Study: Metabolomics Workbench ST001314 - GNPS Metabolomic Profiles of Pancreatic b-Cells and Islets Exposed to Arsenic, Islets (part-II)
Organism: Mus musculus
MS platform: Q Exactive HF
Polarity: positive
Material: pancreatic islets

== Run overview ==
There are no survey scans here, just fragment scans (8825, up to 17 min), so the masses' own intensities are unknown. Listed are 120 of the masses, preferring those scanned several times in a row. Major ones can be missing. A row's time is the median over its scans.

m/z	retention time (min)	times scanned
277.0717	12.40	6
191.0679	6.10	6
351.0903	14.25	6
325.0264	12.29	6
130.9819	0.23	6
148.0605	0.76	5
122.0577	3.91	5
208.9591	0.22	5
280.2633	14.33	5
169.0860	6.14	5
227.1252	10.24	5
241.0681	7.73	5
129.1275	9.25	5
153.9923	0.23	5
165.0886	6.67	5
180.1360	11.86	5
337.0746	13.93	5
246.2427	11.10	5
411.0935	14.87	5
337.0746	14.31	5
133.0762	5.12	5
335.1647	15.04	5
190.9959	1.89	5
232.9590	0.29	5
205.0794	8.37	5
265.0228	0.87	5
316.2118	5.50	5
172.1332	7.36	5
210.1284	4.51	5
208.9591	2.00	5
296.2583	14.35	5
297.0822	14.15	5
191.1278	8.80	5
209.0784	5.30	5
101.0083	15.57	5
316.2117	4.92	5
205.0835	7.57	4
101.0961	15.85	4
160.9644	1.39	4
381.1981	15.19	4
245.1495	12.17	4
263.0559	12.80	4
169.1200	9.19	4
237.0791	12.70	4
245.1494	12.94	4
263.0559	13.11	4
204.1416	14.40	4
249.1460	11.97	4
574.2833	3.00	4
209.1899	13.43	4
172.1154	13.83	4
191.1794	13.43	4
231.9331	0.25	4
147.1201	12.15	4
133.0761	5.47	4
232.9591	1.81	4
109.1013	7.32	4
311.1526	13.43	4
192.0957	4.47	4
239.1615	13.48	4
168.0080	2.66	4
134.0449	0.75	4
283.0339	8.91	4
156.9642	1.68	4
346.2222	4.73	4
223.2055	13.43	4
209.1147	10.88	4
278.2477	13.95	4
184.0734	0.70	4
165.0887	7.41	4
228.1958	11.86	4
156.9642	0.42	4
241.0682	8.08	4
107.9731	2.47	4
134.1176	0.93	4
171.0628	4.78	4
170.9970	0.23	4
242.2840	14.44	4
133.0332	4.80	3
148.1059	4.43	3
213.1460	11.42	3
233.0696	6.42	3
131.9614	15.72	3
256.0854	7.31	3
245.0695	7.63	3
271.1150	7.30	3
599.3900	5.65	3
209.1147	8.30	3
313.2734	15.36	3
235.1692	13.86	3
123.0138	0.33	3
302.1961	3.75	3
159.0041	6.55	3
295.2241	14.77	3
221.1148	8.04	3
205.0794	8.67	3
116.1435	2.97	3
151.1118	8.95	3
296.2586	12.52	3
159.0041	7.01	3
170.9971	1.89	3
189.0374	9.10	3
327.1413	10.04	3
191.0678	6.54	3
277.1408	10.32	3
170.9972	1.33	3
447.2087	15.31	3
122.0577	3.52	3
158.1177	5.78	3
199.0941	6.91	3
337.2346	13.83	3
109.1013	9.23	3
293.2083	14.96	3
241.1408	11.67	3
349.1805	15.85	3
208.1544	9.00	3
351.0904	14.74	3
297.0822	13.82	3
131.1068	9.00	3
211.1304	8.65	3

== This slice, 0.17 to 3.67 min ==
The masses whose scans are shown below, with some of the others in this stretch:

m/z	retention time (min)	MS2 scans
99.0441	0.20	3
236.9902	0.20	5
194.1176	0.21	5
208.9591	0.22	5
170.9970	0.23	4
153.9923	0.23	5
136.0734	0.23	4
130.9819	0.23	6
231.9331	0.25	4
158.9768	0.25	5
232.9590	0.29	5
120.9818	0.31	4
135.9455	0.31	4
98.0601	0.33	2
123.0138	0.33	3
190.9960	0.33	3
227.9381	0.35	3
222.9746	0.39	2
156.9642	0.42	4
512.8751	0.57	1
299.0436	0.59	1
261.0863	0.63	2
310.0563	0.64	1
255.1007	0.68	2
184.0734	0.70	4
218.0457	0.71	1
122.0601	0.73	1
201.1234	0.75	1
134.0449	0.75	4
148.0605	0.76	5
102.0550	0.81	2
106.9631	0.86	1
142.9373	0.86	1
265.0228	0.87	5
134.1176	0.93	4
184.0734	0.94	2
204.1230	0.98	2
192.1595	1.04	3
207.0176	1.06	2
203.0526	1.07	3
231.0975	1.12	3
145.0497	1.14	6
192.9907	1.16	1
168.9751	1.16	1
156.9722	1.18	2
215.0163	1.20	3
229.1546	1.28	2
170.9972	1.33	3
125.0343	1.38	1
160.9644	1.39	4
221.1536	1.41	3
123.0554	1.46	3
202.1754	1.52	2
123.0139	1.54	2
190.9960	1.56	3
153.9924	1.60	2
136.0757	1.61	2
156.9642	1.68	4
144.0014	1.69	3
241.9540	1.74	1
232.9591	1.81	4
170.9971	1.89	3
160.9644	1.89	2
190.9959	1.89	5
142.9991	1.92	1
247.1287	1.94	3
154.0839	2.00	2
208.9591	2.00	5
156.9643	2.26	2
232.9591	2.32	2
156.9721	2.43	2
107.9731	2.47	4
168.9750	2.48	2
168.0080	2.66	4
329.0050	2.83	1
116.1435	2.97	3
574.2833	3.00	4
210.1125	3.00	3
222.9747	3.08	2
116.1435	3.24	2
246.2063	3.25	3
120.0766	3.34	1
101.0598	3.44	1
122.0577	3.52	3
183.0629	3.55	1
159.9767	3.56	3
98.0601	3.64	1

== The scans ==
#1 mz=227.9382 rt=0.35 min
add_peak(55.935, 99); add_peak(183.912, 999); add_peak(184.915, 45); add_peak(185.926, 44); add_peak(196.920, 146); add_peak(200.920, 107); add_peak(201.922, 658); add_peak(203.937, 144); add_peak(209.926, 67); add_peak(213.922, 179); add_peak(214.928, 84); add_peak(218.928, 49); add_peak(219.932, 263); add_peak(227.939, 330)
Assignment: Probably not a sample metabolite as such: iron adduct ion, FeC6H5N2O2Cl+.

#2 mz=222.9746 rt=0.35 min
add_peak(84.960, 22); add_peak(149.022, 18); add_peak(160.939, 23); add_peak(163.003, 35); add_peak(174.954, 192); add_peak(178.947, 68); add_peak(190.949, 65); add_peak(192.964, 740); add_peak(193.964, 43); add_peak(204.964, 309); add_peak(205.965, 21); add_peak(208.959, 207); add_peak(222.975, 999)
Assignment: Likely inorganic or metal-containing ion.

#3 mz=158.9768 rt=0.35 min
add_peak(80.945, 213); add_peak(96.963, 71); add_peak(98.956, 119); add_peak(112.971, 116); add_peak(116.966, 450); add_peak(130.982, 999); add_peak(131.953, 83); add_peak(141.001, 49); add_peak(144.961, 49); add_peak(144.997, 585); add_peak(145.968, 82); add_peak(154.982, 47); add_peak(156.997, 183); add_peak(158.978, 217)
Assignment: Likely inorganic or metal-containing ion.

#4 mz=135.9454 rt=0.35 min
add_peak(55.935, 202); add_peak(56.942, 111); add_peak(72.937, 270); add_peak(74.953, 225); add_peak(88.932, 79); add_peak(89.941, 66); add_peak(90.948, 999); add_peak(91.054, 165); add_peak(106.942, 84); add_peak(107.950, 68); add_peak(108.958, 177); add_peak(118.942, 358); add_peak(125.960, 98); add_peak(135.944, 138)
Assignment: Likely inorganic or metal-containing ion.

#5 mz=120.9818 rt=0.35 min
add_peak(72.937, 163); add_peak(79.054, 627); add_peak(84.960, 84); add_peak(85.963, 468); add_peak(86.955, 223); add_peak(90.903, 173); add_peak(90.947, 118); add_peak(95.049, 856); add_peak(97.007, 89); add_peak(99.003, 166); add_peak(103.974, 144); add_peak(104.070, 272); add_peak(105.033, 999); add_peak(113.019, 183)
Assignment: Likely inorganic or metal-containing ion. A better scan would help confirm this.

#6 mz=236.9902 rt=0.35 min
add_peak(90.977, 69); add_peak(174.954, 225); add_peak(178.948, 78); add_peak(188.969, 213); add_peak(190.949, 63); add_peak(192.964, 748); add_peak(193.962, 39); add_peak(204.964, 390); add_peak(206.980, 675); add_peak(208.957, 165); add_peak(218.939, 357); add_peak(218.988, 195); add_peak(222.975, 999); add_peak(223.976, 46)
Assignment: Likely inorganic or metal-containing ion.

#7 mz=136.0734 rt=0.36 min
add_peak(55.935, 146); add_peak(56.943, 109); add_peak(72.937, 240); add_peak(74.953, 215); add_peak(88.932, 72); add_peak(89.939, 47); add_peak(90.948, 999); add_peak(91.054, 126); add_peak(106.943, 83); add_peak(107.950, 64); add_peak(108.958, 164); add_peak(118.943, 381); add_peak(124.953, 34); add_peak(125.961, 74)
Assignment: Likely inorganic or metal-containing ion.

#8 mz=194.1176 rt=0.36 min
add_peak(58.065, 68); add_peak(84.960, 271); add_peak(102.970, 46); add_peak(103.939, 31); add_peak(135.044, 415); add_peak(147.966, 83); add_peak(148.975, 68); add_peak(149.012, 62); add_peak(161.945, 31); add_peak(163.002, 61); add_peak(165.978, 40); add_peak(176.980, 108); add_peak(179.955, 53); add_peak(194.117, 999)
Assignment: Ion formula C11H16NO2+; adduct and structure open. A better scan would help confirm this.

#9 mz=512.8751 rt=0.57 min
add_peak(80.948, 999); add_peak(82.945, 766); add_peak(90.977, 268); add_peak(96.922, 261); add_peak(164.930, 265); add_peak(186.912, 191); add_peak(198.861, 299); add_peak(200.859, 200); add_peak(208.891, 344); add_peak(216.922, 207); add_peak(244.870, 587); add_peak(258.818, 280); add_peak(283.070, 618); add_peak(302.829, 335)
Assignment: Likely inorganic or metal-containing ion.

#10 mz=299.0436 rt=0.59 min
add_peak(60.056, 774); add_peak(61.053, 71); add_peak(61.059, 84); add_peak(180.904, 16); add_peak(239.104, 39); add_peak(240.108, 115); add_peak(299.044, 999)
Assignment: Ion formula probably C8H17KN2NaO4S+. This ion alone may not settle the call.

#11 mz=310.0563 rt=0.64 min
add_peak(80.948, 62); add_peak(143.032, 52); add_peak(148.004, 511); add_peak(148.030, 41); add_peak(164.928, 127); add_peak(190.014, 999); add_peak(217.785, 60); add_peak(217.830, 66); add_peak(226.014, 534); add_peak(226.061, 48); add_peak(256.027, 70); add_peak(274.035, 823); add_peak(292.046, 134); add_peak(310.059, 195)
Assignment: C8H17NNaO8S+; most likely C8H17NO8S as [M+Na]+. No structure assigned.
Candidates for C8H17NO8S [M+Na]+, with the chance of each: O=CC(NCCS(=O)(=O)O)C(O)C(O)C(O)CO (in silico) 0.18 | other 0.82
Peak assignments: 143.032: C4H8NaO4+ (loss of C4H9NO4S) | 148.004: C2H7NNaO3S+ (loss of C6H10O5) | 190.014: C4H9NNaO4S+ (loss of C4H8O4) | 292.046: C8H15NNaO7S+ (loss of H2O) | 310.059: C8H17NNaO8S+ (precursor)

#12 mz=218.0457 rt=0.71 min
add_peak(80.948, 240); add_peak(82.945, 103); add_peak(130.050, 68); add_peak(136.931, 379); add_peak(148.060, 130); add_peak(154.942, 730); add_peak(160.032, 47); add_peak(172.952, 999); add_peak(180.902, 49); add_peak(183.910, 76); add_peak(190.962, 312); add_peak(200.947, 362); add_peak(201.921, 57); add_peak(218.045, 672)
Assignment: Likely inorganic or metal-containing ion.

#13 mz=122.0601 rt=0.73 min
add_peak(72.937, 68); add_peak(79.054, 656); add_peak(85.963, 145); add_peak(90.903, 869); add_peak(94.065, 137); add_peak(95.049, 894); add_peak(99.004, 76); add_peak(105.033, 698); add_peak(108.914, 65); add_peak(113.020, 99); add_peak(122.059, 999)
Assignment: [M+H]+ of C7H7NO; a weak lead is Benzamide, NC(=O)c1ccccc1 or something close to it. Likely class: Benzene and substituted derivatives.
Candidates for C7H7NO [M+H]+, with the chance of each: Benzamide, NC(=O)c1ccccc1 0.39 | O=C=NC1C=CCC=C1 (in silico) 0.03 | other 0.58
Peak assignments: 79.054: C6H7+ (loss of HNCO) | 94.065: C6H8N+ (loss of CO) | 95.049: C6H7O+ (loss of HCN) | 105.033: C7H5O+ (loss of NH3) | 122.059: C7H8NO+ (precursor)

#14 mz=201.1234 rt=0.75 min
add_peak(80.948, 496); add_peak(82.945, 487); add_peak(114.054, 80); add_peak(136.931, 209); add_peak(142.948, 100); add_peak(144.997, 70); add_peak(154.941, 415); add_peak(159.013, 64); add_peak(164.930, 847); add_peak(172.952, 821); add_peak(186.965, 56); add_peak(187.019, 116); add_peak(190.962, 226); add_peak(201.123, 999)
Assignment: Unknown.

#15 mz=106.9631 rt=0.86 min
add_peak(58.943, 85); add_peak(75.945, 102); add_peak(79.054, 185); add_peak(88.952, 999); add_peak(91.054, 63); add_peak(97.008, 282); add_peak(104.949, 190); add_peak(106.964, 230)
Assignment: Neutral losses: H2O to 88.952.

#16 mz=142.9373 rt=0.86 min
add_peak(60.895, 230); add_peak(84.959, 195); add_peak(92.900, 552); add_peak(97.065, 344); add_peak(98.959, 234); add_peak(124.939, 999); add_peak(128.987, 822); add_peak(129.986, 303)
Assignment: Likely inorganic or metal-containing ion.

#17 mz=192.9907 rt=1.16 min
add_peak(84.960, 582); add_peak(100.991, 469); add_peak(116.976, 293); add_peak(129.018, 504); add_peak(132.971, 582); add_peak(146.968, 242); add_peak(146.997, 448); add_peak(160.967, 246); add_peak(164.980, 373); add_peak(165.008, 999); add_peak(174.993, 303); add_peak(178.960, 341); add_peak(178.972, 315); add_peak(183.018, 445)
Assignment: Likely inorganic or metal-containing ion. A better scan would help confirm this.

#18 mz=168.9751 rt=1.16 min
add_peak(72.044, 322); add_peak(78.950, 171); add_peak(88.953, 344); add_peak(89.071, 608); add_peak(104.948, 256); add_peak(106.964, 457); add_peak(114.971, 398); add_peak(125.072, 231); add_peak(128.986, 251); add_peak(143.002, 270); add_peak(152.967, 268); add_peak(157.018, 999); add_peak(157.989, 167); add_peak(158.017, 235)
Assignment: Likely inorganic or metal-containing ion.

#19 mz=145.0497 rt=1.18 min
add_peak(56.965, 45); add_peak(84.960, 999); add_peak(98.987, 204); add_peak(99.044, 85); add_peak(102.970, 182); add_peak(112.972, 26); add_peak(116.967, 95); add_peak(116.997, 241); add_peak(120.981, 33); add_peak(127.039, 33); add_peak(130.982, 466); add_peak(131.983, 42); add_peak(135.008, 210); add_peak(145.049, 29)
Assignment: Ion formula probably C6H9O4+. Much of the strong signal is not assigned to this ion.

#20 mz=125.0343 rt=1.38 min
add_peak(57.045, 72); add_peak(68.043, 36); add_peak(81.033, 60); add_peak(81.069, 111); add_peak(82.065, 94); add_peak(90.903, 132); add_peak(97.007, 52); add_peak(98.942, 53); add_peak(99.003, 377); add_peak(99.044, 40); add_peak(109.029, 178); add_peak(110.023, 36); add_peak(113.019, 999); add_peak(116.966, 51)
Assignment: No annotation.

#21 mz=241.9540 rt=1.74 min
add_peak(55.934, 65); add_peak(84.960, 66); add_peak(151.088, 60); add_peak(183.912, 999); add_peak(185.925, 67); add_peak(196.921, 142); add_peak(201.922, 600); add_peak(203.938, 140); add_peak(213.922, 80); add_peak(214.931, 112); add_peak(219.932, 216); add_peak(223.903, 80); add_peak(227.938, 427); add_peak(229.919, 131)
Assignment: Likely inorganic or metal-containing ion.

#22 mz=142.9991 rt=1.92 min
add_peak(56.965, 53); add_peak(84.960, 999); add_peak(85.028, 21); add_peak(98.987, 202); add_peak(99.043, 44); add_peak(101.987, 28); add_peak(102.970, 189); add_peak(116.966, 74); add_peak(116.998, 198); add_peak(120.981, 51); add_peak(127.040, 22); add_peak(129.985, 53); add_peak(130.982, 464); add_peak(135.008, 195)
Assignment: Likely inorganic or metal-containing ion.

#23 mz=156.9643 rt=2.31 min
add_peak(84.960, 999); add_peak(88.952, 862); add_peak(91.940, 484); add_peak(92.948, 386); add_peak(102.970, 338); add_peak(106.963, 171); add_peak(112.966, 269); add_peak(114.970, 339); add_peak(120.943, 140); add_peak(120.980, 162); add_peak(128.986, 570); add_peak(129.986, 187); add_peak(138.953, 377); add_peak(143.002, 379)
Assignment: Likely inorganic or metal-containing ion.

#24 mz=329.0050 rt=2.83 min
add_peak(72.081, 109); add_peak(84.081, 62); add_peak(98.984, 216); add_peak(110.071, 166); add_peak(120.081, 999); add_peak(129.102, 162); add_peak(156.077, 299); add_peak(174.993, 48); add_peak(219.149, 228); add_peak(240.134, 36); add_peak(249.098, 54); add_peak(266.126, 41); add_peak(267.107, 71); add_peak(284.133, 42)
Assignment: No confident match or formula.

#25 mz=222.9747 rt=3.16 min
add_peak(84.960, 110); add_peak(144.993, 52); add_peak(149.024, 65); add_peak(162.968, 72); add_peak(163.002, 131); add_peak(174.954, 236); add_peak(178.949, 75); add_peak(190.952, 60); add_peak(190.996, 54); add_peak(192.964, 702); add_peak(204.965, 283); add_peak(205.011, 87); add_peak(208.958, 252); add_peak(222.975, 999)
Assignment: Likely inorganic or metal-containing ion.

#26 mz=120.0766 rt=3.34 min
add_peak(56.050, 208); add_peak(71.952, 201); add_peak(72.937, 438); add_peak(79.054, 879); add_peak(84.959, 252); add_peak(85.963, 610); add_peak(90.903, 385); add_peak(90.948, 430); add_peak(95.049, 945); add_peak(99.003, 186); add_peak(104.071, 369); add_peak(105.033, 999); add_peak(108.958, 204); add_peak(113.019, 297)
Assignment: Unassigned.

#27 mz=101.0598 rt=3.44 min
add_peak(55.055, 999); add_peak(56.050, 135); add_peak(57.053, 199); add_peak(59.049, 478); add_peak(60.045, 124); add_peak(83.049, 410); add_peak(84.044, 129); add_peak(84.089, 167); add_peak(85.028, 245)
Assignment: [M+H]+ of C5H8O2; a weak lead is 5-valerolactone, O=C1CCCCO1 or something close to it.
Candidates for C5H8O2 [M+H]+, with the chance of each: 5-valerolactone, O=C1CCCCO1 0.29 | Gamma-Valerolactone, CC1CCC(=O)O1 0.06 | 4-pentenoic acid, C=CCCC(=O)O 0.04 | other 0.61
Peak assignments: 55.055: C4H7+ (loss of CH2O2) | 59.049: C3H7O+ (loss of C2H2O) | 83.049: C5H7O+ (loss of H2O) | 85.028: C4H5O2+ (loss of CH4)

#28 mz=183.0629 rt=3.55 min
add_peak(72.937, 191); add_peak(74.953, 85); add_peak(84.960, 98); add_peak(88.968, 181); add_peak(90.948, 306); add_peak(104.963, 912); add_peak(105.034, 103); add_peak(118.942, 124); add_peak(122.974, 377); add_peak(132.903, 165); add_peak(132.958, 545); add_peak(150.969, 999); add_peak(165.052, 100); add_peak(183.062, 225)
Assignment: Likely inorganic or metal-containing ion.

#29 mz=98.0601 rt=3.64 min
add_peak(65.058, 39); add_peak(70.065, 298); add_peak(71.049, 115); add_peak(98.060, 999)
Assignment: C5H8NO+; most likely C5H7NO as [M+H]+. No structure assigned.
Candidates for C5H7NO [M+H]+, with the chance of each: 4,5-dimethyloxazole, Cc1ncoc1C 0.10 | 3-prop-2-enylaziridin-2-one, C=CCC1NC1=O 0.04 | other 0.86
Peak assignments: 70.065: C4H8N+ (loss of CO) | 71.049: C4H7O+ (loss of HCN) | 98.060: C5H8NO+ (precursor)

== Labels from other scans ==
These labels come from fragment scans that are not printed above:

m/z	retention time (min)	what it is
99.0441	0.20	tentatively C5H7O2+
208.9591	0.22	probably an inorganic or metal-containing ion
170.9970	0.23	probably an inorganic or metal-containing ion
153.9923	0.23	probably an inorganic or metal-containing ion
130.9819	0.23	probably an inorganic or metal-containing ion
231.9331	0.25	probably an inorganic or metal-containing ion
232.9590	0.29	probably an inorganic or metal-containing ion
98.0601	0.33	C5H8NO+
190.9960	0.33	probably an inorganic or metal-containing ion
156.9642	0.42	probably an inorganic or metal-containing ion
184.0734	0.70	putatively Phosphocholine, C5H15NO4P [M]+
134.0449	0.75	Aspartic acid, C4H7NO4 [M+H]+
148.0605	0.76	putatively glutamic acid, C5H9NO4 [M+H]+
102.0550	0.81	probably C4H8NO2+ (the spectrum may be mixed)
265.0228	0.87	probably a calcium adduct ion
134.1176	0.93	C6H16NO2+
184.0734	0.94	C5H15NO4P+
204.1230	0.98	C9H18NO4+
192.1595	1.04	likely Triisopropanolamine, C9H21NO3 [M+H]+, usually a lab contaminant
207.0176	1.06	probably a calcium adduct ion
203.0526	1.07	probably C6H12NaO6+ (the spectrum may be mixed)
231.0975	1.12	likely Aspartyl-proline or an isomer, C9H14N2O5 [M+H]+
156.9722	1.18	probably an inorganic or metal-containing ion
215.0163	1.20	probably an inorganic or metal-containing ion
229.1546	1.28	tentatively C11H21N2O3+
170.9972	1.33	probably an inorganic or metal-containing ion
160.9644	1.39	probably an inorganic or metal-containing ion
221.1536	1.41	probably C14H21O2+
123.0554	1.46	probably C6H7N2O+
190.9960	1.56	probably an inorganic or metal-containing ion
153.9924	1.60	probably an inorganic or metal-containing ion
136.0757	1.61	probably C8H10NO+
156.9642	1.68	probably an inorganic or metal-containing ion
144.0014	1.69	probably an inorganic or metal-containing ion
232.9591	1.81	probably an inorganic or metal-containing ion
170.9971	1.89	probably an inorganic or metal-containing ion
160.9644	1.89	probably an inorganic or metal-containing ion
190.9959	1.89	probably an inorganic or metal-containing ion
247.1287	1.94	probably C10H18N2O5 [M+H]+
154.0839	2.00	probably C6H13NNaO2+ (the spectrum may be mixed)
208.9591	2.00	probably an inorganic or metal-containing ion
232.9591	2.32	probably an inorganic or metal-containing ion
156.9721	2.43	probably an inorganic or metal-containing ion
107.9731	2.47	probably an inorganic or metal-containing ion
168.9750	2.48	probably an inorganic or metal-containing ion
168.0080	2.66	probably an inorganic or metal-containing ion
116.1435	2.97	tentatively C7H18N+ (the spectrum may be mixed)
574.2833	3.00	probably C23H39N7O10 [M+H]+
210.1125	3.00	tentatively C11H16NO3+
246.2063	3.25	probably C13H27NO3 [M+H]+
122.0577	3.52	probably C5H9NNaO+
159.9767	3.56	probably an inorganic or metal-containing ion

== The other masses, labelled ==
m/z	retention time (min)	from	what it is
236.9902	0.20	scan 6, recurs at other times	probably an inorganic or metal-containing ion (perhaps background, or a peak's tail)
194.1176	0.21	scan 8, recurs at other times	probably C11H16NO2+ (perhaps background, or a peak's tail)
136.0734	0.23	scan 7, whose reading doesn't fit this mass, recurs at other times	unknown (perhaps background, or a peak's tail)
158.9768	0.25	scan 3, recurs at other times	probably an inorganic or metal-containing ion (perhaps background, or a peak's tail)
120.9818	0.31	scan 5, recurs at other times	probably an inorganic or metal-containing ion (perhaps background, or a peak's tail)
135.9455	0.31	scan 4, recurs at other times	probably an inorganic or metal-containing ion (perhaps background, or a peak's tail)
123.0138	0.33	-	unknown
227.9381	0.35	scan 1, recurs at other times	probably an iron adduct ion (perhaps background, or a peak's tail)
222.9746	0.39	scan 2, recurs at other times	probably an inorganic or metal-containing ion (perhaps background, or a peak's tail)
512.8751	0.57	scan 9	probably an inorganic or metal-containing ion
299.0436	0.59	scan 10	tentatively C8H17KN2NaO4S+
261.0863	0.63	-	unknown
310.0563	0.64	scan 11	probably C8H17NO8S [M+Na]+
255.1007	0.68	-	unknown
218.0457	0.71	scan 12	probably an inorganic or metal-containing ion
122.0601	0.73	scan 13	tentatively Benzamide or an isomer, C7H7NO [M+H]+
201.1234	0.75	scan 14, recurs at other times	unknown (perhaps background, or a peak's tail)
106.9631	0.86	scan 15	unknown
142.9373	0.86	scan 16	probably an inorganic or metal-containing ion
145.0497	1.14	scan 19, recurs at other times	tentatively C6H9O4+ (the spectrum may be mixed) (perhaps background, or a peak's tail)
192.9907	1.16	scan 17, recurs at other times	probably an inorganic or metal-containing ion (perhaps background, or a peak's tail)
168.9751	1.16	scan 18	probably an inorganic or metal-containing ion
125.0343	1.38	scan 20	unknown
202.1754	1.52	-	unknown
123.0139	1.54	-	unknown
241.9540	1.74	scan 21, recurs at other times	probably an inorganic or metal-containing ion (perhaps background, or a peak's tail)
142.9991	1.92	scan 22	probably an inorganic or metal-containing ion
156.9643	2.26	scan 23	probably an inorganic or metal-containing ion
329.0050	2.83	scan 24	unknown
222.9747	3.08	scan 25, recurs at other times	probably an inorganic or metal-containing ion (perhaps background, or a peak's tail)
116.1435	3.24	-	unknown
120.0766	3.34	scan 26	unknown
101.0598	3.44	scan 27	tentatively 5-valerolactone or an isomer, C5H8O2 [M+H]+
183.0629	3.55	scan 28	probably an inorganic or metal-containing ion
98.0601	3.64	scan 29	probably C5H7NO [M+H]+